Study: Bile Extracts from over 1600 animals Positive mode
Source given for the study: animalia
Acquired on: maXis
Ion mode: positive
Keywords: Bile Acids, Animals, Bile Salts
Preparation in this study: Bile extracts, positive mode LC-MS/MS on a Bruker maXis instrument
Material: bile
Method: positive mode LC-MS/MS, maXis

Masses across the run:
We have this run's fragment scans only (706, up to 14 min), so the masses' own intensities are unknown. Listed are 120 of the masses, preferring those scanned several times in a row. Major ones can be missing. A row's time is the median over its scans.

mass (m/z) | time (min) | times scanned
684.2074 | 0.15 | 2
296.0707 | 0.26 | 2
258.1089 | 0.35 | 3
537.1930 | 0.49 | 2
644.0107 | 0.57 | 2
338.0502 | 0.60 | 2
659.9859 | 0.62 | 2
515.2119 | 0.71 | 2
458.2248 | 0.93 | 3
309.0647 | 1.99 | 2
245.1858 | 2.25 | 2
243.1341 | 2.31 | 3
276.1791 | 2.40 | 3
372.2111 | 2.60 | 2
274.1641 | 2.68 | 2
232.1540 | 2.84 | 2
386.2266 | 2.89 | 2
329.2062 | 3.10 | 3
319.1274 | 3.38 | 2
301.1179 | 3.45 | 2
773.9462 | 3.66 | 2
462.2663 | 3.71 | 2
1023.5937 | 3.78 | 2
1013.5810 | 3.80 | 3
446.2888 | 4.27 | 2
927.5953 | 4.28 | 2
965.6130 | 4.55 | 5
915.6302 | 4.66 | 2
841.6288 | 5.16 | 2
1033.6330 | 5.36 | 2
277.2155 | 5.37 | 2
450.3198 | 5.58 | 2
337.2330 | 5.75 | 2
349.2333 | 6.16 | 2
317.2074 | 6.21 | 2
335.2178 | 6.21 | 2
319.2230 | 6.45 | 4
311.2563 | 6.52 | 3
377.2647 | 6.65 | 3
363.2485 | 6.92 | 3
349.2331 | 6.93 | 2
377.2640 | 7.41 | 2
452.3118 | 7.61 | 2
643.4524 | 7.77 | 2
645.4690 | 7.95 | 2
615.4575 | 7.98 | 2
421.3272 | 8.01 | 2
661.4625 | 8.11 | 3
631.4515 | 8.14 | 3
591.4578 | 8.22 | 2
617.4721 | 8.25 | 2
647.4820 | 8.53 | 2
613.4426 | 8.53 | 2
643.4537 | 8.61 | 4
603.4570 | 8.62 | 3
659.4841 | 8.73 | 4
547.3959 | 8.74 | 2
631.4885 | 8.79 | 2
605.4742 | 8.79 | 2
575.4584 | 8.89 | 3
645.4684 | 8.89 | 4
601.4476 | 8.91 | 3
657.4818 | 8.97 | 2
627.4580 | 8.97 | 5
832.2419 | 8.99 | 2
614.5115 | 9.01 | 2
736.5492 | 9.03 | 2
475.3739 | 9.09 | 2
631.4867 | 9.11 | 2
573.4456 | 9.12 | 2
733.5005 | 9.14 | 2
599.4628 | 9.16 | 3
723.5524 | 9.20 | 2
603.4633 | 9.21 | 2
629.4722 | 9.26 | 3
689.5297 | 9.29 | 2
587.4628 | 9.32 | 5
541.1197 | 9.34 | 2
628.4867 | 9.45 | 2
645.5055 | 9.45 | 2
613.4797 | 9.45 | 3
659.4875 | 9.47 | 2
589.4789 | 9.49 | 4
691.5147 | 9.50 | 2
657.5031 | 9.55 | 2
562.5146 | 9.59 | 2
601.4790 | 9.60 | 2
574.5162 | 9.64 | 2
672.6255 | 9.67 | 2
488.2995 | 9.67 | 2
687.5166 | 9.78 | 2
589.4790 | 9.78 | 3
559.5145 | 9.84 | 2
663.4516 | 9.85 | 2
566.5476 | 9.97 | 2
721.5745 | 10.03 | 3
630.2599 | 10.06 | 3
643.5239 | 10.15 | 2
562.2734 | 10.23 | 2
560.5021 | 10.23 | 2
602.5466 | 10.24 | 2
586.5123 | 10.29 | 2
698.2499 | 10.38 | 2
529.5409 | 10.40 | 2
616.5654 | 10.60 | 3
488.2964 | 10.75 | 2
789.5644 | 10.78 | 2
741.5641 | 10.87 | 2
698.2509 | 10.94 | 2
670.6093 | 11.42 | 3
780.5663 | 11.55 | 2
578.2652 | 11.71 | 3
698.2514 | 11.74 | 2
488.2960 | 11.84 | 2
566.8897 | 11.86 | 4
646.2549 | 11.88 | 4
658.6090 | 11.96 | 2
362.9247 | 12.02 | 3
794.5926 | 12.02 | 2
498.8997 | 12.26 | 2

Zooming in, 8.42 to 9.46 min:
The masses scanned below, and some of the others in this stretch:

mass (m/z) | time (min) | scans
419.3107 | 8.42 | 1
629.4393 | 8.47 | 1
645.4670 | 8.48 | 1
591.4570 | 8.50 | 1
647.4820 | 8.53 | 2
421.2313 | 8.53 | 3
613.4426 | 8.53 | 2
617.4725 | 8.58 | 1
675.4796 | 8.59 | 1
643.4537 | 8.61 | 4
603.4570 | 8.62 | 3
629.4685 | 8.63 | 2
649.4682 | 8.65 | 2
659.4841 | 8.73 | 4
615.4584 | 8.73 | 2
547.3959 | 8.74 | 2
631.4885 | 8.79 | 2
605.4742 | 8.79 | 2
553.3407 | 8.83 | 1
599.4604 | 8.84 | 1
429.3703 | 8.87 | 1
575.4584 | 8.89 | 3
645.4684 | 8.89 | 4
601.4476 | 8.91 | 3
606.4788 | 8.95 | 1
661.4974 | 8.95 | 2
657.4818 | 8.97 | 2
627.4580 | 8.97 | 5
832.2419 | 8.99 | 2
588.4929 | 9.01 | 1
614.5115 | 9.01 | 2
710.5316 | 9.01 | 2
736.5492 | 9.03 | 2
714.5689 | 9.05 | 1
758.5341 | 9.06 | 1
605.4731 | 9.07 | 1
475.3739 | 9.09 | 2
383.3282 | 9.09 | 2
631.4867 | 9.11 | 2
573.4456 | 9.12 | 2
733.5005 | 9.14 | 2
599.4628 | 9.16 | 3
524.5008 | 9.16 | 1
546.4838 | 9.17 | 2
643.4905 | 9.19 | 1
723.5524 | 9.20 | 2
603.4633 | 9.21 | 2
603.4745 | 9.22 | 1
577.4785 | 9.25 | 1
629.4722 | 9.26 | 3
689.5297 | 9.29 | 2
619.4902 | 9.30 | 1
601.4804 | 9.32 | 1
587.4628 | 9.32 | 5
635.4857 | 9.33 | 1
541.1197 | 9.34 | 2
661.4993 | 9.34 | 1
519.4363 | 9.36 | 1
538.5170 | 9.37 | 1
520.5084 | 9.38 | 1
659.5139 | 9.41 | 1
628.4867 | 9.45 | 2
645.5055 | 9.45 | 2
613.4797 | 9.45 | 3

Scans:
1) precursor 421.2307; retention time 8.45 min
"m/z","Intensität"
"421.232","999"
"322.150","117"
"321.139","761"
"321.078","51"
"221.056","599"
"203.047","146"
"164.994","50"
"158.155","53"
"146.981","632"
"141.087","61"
Likely formula C18H39O7P ([M+Na]+, ion C18H39NaO7P+).
Assigned peaks: 421.232 C18H39NaO7P+ precursor; 146.981 C2H5NaO4P+; 141.087 C6H14NaO2+
Possible structures for C18H39O7P [M+Na]+ (probability): Tri(butoxyethyl)phosphate, CCCCOCCOP(=O)(OCCOCCCC)OCCOCCCC, p=17%; other, p=83%

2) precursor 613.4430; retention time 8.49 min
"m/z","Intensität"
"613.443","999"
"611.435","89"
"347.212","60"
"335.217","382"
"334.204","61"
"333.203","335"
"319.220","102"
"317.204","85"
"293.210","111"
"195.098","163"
Ion formula probably C36H62NaO6+. This ion alone may not settle the call.
Assigned peaks: 613.443 C36H62NaO6+ precursor; 335.217 C18H32NaO4+; 333.203 C18H30NaO4+; 195.098 C9H16NaO3+

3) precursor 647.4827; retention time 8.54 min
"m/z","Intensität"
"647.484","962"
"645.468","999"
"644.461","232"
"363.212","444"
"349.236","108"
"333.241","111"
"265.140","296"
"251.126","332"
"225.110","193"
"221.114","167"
Ion formula C37H68NaO7+; adduct and structure open. A better scan would help confirm this.
Assigned peaks: 647.484 C37H68NaO7+ precursor; 363.212 C19H32NaO5+; 265.140 C13H22NaO4+; 225.110 C10H18NaO4+; 221.114 C11H18NaO3+

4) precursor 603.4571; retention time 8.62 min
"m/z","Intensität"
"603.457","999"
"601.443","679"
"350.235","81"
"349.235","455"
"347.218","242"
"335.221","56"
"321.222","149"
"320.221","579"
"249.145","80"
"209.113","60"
Ion formula probably C35H64NaO6+.
Assigned peaks: 603.457 C35H64NaO6+ precursor; 347.218 C19H32NaO4+; 249.145 C13H22NaO3+
Possible structures for C35H64O6 [M+Na]+ (probability): CCCCCCCCCCCCCCC(O)C1CC(O)C(CCCCCCCCCC(O)CC2=CC(C)OC2=O)O1, p=10%; CCCCCCCCCCCCC1OC(C(O)CCCCCCCCCCC(O)CC2=CC(C)OC2=O)CCC1O, p=5%; CCCCCCCCCCCCCCCC(=O)OC(C=CC(O)C(=O)CCCCCCCC(=O)OC)CCCCC (in silico), p=4%; other, p=81%

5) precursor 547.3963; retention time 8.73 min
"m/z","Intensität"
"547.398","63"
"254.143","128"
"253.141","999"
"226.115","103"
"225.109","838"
Ion formula C33H55O6+; adduct and structure open. A better scan would help confirm this. Some main peaks are unassigned, so the spectrum may be mixed.

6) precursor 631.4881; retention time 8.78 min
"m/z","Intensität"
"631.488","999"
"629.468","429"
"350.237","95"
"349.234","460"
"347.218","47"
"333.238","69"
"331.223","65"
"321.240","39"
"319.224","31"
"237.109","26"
Ion formula probably C37H68NaO6+. A better scan would help confirm this.
Assigned peaks: 631.488 C37H68NaO6+ precursor; 347.218 C19H32NaO4+; 333.238 C19H34NaO3+; 331.223 C19H32NaO3+; 319.224 C18H32NaO3+; 237.109 C11H18NaO4+

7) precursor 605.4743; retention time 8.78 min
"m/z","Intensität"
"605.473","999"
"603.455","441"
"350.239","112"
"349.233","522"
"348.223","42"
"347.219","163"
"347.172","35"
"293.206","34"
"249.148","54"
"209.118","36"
Ion formula probably C35H66NaO6+.
Assigned peaks: 605.473 C35H66NaO6+ precursor; 349.233 C19H34NaO4+; 347.219 C19H32NaO4+; 293.206 C16H30NaO3+; 209.118 C12H17O3+

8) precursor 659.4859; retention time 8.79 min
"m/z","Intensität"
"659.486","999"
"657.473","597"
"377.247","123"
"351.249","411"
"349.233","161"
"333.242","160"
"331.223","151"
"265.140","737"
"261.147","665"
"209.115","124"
Ion formula probably C40H67O7+. This ion alone may not settle the call.

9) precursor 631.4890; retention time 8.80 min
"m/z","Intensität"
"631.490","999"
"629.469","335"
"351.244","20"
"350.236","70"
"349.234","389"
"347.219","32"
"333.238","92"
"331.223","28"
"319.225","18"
Likely formula C37H68O6 ([M+Na]+, ion C37H68NaO6+). A better scan would help confirm this.
Assigned peaks: 631.490 C37H68NaO6+ precursor; 349.234 C19H34NaO4+; 333.238 C19H34NaO3+; 331.223 C19H32NaO3+

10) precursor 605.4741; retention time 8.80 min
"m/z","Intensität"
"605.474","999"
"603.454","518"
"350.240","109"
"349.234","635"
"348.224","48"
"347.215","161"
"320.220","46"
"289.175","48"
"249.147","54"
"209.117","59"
Ion formula probably C35H66NaO6+.

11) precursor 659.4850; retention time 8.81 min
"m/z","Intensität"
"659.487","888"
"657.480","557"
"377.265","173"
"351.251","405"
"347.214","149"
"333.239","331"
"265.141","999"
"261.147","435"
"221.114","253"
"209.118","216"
Ion formula probably C40H67O7+. This ion alone may not settle the call. Some main peaks are unassigned, so the spectrum may be mixed.

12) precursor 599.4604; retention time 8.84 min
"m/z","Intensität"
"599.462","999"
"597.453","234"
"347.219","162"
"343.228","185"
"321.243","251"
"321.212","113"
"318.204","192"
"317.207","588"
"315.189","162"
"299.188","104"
Ion formula probably C36H64NaO5+. A better scan would help confirm this.

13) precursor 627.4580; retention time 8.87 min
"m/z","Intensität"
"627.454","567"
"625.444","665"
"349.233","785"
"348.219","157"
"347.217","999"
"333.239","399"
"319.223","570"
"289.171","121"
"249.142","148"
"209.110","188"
Ion formula probably C37H64NaO6+. This ion alone may not settle the call.
Assigned peaks: 627.454 C37H64NaO6+ precursor; 349.233 C19H34NaO4+; 347.217 C19H32NaO4+; 333.239 C19H34NaO3+; 319.223 C18H32NaO3+

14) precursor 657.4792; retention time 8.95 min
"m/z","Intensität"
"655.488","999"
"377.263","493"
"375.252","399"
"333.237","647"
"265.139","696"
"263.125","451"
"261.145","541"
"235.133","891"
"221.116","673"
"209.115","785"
Ion formula probably C33H69O12+. This spectrum alone may not be enough to confirm it. Some main peaks are unassigned, so the spectrum may be mixed.

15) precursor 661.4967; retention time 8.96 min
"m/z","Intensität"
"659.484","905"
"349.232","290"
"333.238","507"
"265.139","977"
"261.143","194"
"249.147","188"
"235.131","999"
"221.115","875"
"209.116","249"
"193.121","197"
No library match. Formula candidates: C35H69N2O9+, score 0.12.

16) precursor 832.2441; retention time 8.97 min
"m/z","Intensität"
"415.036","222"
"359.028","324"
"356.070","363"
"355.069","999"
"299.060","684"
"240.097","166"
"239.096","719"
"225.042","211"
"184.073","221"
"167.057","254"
Reads as siloxane background ion.

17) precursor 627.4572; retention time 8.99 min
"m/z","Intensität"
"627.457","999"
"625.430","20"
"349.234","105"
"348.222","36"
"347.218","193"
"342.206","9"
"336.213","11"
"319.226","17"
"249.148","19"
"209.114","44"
Ion formula probably C37H64NaO6+. This ion alone may not settle the call.
Assigned peaks: 627.457 C37H64NaO6+ precursor; 349.234 C19H34NaO4+; 347.218 C19H32NaO4+; 209.114 C10H18NaO3+

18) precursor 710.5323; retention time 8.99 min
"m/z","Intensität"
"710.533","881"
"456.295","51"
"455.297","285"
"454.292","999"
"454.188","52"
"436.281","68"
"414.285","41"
Likely formula C42H73NO6 ([M+Na]+, ion C42H73NNaO6+). A better scan would help confirm this.
Assigned peaks: 710.533 C42H73NNaO6+ precursor; 454.292 C26H41NNaO4+; 436.281 C26H39NNaO3+
Possible structures for C42H73NO6 [M+Na]+ (probability): CCCCCCCCCCCCCCCC(=O)OC1CCC2(C)C(CCC3C2CC(O)C2(C)C(C(C)CCC(=O)NCC(=O)O)CCC32)C1, p=29%; CCCCCCCCCCCCCCCC(=O)OC1CCC2(C)C(C1)CC(O)C1C2CCC2(C)C(C(C)CCC(=O)NCC(=O)O)CCC12 (in silico), p=8%; CCCCCCCCCCCCCCCC(=O)OC1CC2CC(O)CCC2(C)C2CCC3(C)C(C(C)CCC(=O)NCC(=O)O)CCC3C12 (in silico), p=3%; other, p=60%

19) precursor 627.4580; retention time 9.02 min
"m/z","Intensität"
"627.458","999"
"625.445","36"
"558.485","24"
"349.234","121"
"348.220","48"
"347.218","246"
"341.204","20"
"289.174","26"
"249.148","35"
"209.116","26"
Ion formula probably C37H64NaO6+. This ion alone may not settle the call.
Assigned peaks: 627.458 C37H64NaO6+ precursor; 349.234 C19H34NaO4+; 347.218 C19H32NaO4+

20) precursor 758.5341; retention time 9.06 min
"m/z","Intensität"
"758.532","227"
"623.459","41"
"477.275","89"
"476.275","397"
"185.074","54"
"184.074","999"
Ion formula probably C41H77NO9P+.
Assigned peaks: 758.532 C41H77NO9P+ precursor; 476.275 C23H43NO7P+; 184.074 C5H15NO4P+

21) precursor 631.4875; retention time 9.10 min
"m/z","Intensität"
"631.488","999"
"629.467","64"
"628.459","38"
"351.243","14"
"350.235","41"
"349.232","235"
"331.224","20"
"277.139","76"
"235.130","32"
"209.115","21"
Likely formula C37H68O6 ([M+Na]+, ion C37H68NaO6+).
Assigned peaks: 631.488 C37H68NaO6+ precursor; 349.232 C19H34NaO4+; 331.224 C19H32NaO3+; 277.139 C14H22NaO4+; 235.130 C12H20NaO3+; 209.115 C10H18NaO3+

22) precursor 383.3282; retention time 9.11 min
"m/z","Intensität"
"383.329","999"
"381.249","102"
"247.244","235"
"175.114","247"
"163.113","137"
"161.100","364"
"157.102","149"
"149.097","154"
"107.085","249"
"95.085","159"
Ion formula probably C27H43O+.

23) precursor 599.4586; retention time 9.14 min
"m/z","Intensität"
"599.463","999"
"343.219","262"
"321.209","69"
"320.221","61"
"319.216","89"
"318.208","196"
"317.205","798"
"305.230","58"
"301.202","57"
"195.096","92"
Ion formula probably C38H63O5+. A better scan would help confirm this. Some main peaks are unassigned, so the spectrum may be mixed.

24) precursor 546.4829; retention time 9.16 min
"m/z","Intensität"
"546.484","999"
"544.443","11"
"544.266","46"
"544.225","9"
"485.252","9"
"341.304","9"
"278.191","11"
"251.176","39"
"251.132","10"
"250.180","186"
Likely the lipid Cer 35:4;O2 (C35H63NO3, [M+H]+). A better scan would help confirm this.
Assigned peaks: 546.484 C35H64NO3+ precursor; 341.304 C21H41O3+; 250.180 C15H24NO2+

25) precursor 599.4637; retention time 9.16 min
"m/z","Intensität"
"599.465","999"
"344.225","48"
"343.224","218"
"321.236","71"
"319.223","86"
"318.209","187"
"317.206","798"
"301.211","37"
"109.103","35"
Ion formula probably C38H63O5+. A better scan would help confirm this.

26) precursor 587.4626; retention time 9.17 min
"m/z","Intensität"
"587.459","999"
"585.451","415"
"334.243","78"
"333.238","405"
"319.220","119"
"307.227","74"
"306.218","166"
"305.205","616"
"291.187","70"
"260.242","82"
Ion formula probably C35H64NaO5+. A better scan would help confirm this.

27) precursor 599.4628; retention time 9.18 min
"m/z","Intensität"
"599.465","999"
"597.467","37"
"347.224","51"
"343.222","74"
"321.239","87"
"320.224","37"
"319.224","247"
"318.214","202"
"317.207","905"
Ion formula probably C36H64NaO5+.
Assigned peaks: 599.465 C36H64NaO5+ precursor; 347.224 C21H31O4+; 343.222 C20H32NaO3+; 321.239 C18H34NaO3+; 319.224 C18H32NaO3+; 317.207 C18H30NaO3+

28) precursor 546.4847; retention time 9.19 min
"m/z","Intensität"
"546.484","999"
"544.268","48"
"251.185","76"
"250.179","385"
Likely the lipid Cer 35:4;O2 (C35H63NO3, [M+H]+). A better scan would help confirm this.
Assigned peaks: 546.484 C35H64NO3+ precursor; 250.179 C15H24NO2+

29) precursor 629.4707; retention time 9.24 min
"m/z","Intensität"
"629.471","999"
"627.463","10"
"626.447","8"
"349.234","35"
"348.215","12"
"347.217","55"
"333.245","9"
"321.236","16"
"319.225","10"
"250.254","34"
Ion formula probably C37H66NaO6+.
Assigned peaks: 629.471 C37H66NaO6+ precursor; 349.234 C19H34NaO4+; 347.217 C19H32NaO4+

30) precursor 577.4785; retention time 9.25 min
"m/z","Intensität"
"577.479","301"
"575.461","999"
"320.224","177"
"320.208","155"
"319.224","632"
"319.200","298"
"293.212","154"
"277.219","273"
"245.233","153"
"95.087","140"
Ion formula probably C36H65O5+. This ion alone may not settle the call.

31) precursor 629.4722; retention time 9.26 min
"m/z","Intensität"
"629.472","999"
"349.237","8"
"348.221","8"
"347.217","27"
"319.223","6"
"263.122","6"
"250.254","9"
Ion formula probably C37H66NaO6+.
Assigned peaks: 629.472 C37H66NaO6+ precursor; 347.217 C19H32NaO4+; 319.223 C18H32NaO3+

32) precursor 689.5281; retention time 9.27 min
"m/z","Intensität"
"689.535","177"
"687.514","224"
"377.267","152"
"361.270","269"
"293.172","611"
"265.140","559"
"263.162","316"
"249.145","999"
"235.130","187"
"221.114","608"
Ion formula probably C40H74NaO7+.
Assigned peaks: 689.535 C40H74NaO7+ precursor; 361.270 C21H38NaO3+; 293.172 C15H26NaO4+; 265.140 C13H22NaO4+; 263.162 C14H24NaO3+; 249.145 C13H22NaO3+; 235.130 C12H20NaO3+; 221.114 C11H18NaO3+

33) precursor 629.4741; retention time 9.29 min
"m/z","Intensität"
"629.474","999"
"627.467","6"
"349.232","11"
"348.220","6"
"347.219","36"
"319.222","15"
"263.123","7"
Ion formula probably C37H66NaO6+.
Assigned peaks: 319.222 C18H32NaO3+; 263.123 C13H20NaO4+

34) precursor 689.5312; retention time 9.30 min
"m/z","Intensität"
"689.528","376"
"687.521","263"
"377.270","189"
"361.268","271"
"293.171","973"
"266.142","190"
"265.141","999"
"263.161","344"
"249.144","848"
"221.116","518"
Ion formula probably C40H74NaO7+.
Assigned peaks: 377.270 C23H37O4+; 293.171 C15H26NaO4+; 263.161 C14H24NaO3+

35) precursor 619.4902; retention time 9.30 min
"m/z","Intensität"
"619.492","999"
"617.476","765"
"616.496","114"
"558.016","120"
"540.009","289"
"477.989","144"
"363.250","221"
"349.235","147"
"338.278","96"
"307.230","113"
Ion formula probably C38H67O6+. A better scan would help confirm this.

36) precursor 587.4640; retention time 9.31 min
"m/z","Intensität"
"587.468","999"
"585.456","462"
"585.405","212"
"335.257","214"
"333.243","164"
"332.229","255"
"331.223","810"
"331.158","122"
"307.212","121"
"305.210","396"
Likely formula C35H64O5 ([M+Na]+, ion C35H64NaO5+). A better scan would help confirm this.
Assigned peaks: 587.468 C35H64NaO5+ precursor; 331.223 C19H32NaO3+

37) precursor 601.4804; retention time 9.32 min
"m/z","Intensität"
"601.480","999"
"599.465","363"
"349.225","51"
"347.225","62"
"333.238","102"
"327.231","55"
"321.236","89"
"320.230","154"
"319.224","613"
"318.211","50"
Ion formula probably C38H65O5+.

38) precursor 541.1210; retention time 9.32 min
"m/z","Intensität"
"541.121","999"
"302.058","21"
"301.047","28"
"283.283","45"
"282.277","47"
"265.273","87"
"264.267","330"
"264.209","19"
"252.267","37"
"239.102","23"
Reads as siloxane background ion. A better scan would help confirm this.

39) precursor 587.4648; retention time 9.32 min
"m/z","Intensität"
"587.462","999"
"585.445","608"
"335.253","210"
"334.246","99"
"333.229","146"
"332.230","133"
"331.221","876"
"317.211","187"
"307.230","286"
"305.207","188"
Ion formula probably C35H64NaO5+. A better scan would help confirm this.

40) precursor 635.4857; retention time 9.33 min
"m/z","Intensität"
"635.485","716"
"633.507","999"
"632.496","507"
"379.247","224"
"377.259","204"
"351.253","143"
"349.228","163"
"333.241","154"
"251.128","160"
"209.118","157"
Ion formula probably C36H68NaO7+. A better scan would help confirm this. Some main peaks are unassigned, so the spectrum may be mixed.

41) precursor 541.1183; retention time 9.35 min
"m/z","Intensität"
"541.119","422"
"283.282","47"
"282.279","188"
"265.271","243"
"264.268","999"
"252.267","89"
Reads as siloxane background ion. A better scan would help confirm this.

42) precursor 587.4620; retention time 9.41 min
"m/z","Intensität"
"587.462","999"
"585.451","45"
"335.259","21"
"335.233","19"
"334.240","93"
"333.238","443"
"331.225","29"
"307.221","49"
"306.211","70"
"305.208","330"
Likely formula C35H64O5 ([M+Na]+, ion C35H64NaO5+).
Assigned peaks: 587.462 C35H64NaO5+ precursor; 333.238 C19H34NaO3+; 331.225 C19H32NaO3+; 305.208 C17H30NaO3+

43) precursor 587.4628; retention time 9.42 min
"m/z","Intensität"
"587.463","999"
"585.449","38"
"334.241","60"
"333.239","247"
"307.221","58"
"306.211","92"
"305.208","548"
Likely formula C35H64O5 ([M+Na]+, ion C35H64NaO5+).
Assigned peaks: 587.463 C35H64NaO5+ precursor; 333.239 C19H34NaO3+; 305.208 C17H30NaO3+

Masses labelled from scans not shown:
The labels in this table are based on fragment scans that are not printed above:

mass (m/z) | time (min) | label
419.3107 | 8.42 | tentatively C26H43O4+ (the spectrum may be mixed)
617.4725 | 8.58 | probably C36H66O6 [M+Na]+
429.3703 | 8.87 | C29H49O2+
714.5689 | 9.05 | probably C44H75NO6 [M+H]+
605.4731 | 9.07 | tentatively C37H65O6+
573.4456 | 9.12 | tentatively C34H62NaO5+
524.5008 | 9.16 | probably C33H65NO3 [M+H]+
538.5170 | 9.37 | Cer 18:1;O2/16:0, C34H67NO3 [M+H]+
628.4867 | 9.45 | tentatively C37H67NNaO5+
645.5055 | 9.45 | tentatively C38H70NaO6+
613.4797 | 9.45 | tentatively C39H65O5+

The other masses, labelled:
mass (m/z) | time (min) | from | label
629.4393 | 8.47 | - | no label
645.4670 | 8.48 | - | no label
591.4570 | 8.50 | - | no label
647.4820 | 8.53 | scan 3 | probably C37H68NaO7+
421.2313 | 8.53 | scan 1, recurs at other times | probably C18H39O7P [M+Na]+ (perhaps background, or a peak's tail)
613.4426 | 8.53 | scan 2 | tentatively C36H62NaO6+
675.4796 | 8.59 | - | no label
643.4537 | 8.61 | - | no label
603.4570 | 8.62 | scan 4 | tentatively C35H64NaO6+
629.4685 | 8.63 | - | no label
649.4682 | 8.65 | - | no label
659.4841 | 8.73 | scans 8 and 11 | tentatively C40H67O7+
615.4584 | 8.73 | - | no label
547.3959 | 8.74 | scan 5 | probably C33H55O6+ (the spectrum may be mixed)
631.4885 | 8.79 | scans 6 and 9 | probably C37H68O6 [M+Na]+
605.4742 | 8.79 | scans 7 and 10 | tentatively C35H66NaO6+
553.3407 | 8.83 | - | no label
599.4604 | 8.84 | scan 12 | tentatively C36H64NaO5+
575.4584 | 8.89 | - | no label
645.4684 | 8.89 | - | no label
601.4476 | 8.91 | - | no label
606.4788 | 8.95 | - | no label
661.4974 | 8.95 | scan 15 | no label
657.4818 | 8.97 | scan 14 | tentatively C33H69O12+ (the spectrum may be mixed)
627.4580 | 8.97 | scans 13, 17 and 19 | tentatively C37H64NaO6+
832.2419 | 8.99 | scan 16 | probably a siloxane background ion
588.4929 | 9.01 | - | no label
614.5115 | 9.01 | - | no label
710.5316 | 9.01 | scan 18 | probably C42H73NO6 [M+Na]+
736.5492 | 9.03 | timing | probably [M+Na]+ of the molecule that gives 714.5689 (C44H75NO6)
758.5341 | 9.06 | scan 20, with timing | tentatively C41H77NO9P+, though it may just be [M+2Na-H]+ of the molecule that gives 714.5689 (C44H75NO6)
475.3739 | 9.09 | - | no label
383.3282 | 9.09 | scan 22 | tentatively C27H43O+
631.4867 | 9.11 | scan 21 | probably C37H68O6 [M+Na]+
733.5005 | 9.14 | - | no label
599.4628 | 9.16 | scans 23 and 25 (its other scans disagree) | tentatively C38H63O5+ (the spectrum may be mixed)
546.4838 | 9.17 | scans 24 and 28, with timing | likely Cer 35:4;O2, C35H63NO3 [M+H]+, though it may just be [M+Na]+ of the molecule that gives 524.5008 (C33H65NO3)
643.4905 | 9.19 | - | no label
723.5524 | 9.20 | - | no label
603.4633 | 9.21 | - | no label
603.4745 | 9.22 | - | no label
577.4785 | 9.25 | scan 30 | tentatively C36H65O5+
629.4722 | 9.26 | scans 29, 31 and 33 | tentatively C37H66NaO6+
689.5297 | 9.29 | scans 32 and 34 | tentatively C40H74NaO7+
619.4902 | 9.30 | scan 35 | tentatively C38H67O6+
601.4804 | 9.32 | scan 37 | tentatively C38H65O5+
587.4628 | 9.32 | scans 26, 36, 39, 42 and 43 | probably C35H64O5 [M+Na]+
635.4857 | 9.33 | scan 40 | tentatively C36H68NaO7+ (the spectrum may be mixed)
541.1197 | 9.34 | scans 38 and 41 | probably a siloxane background ion
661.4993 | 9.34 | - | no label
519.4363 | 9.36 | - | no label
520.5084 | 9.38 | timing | probably [M+H-H2O]+ of the molecule that gives 538.5170 (Cer 18:1;O2/16:0)
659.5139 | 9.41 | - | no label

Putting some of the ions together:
- At 9.05 min, 2 masses probably come from one molecule, C44H75NO6: 714.5689 [M+H]+ and 736.5492 [M+Na]+.
- At 9.37 min, 2 masses probably come from one molecule, Cer 18:1;O2/16:0 (C34H67NO3): 538.5170 [M+H]+ and 520.5084 [M+H-H2O]+.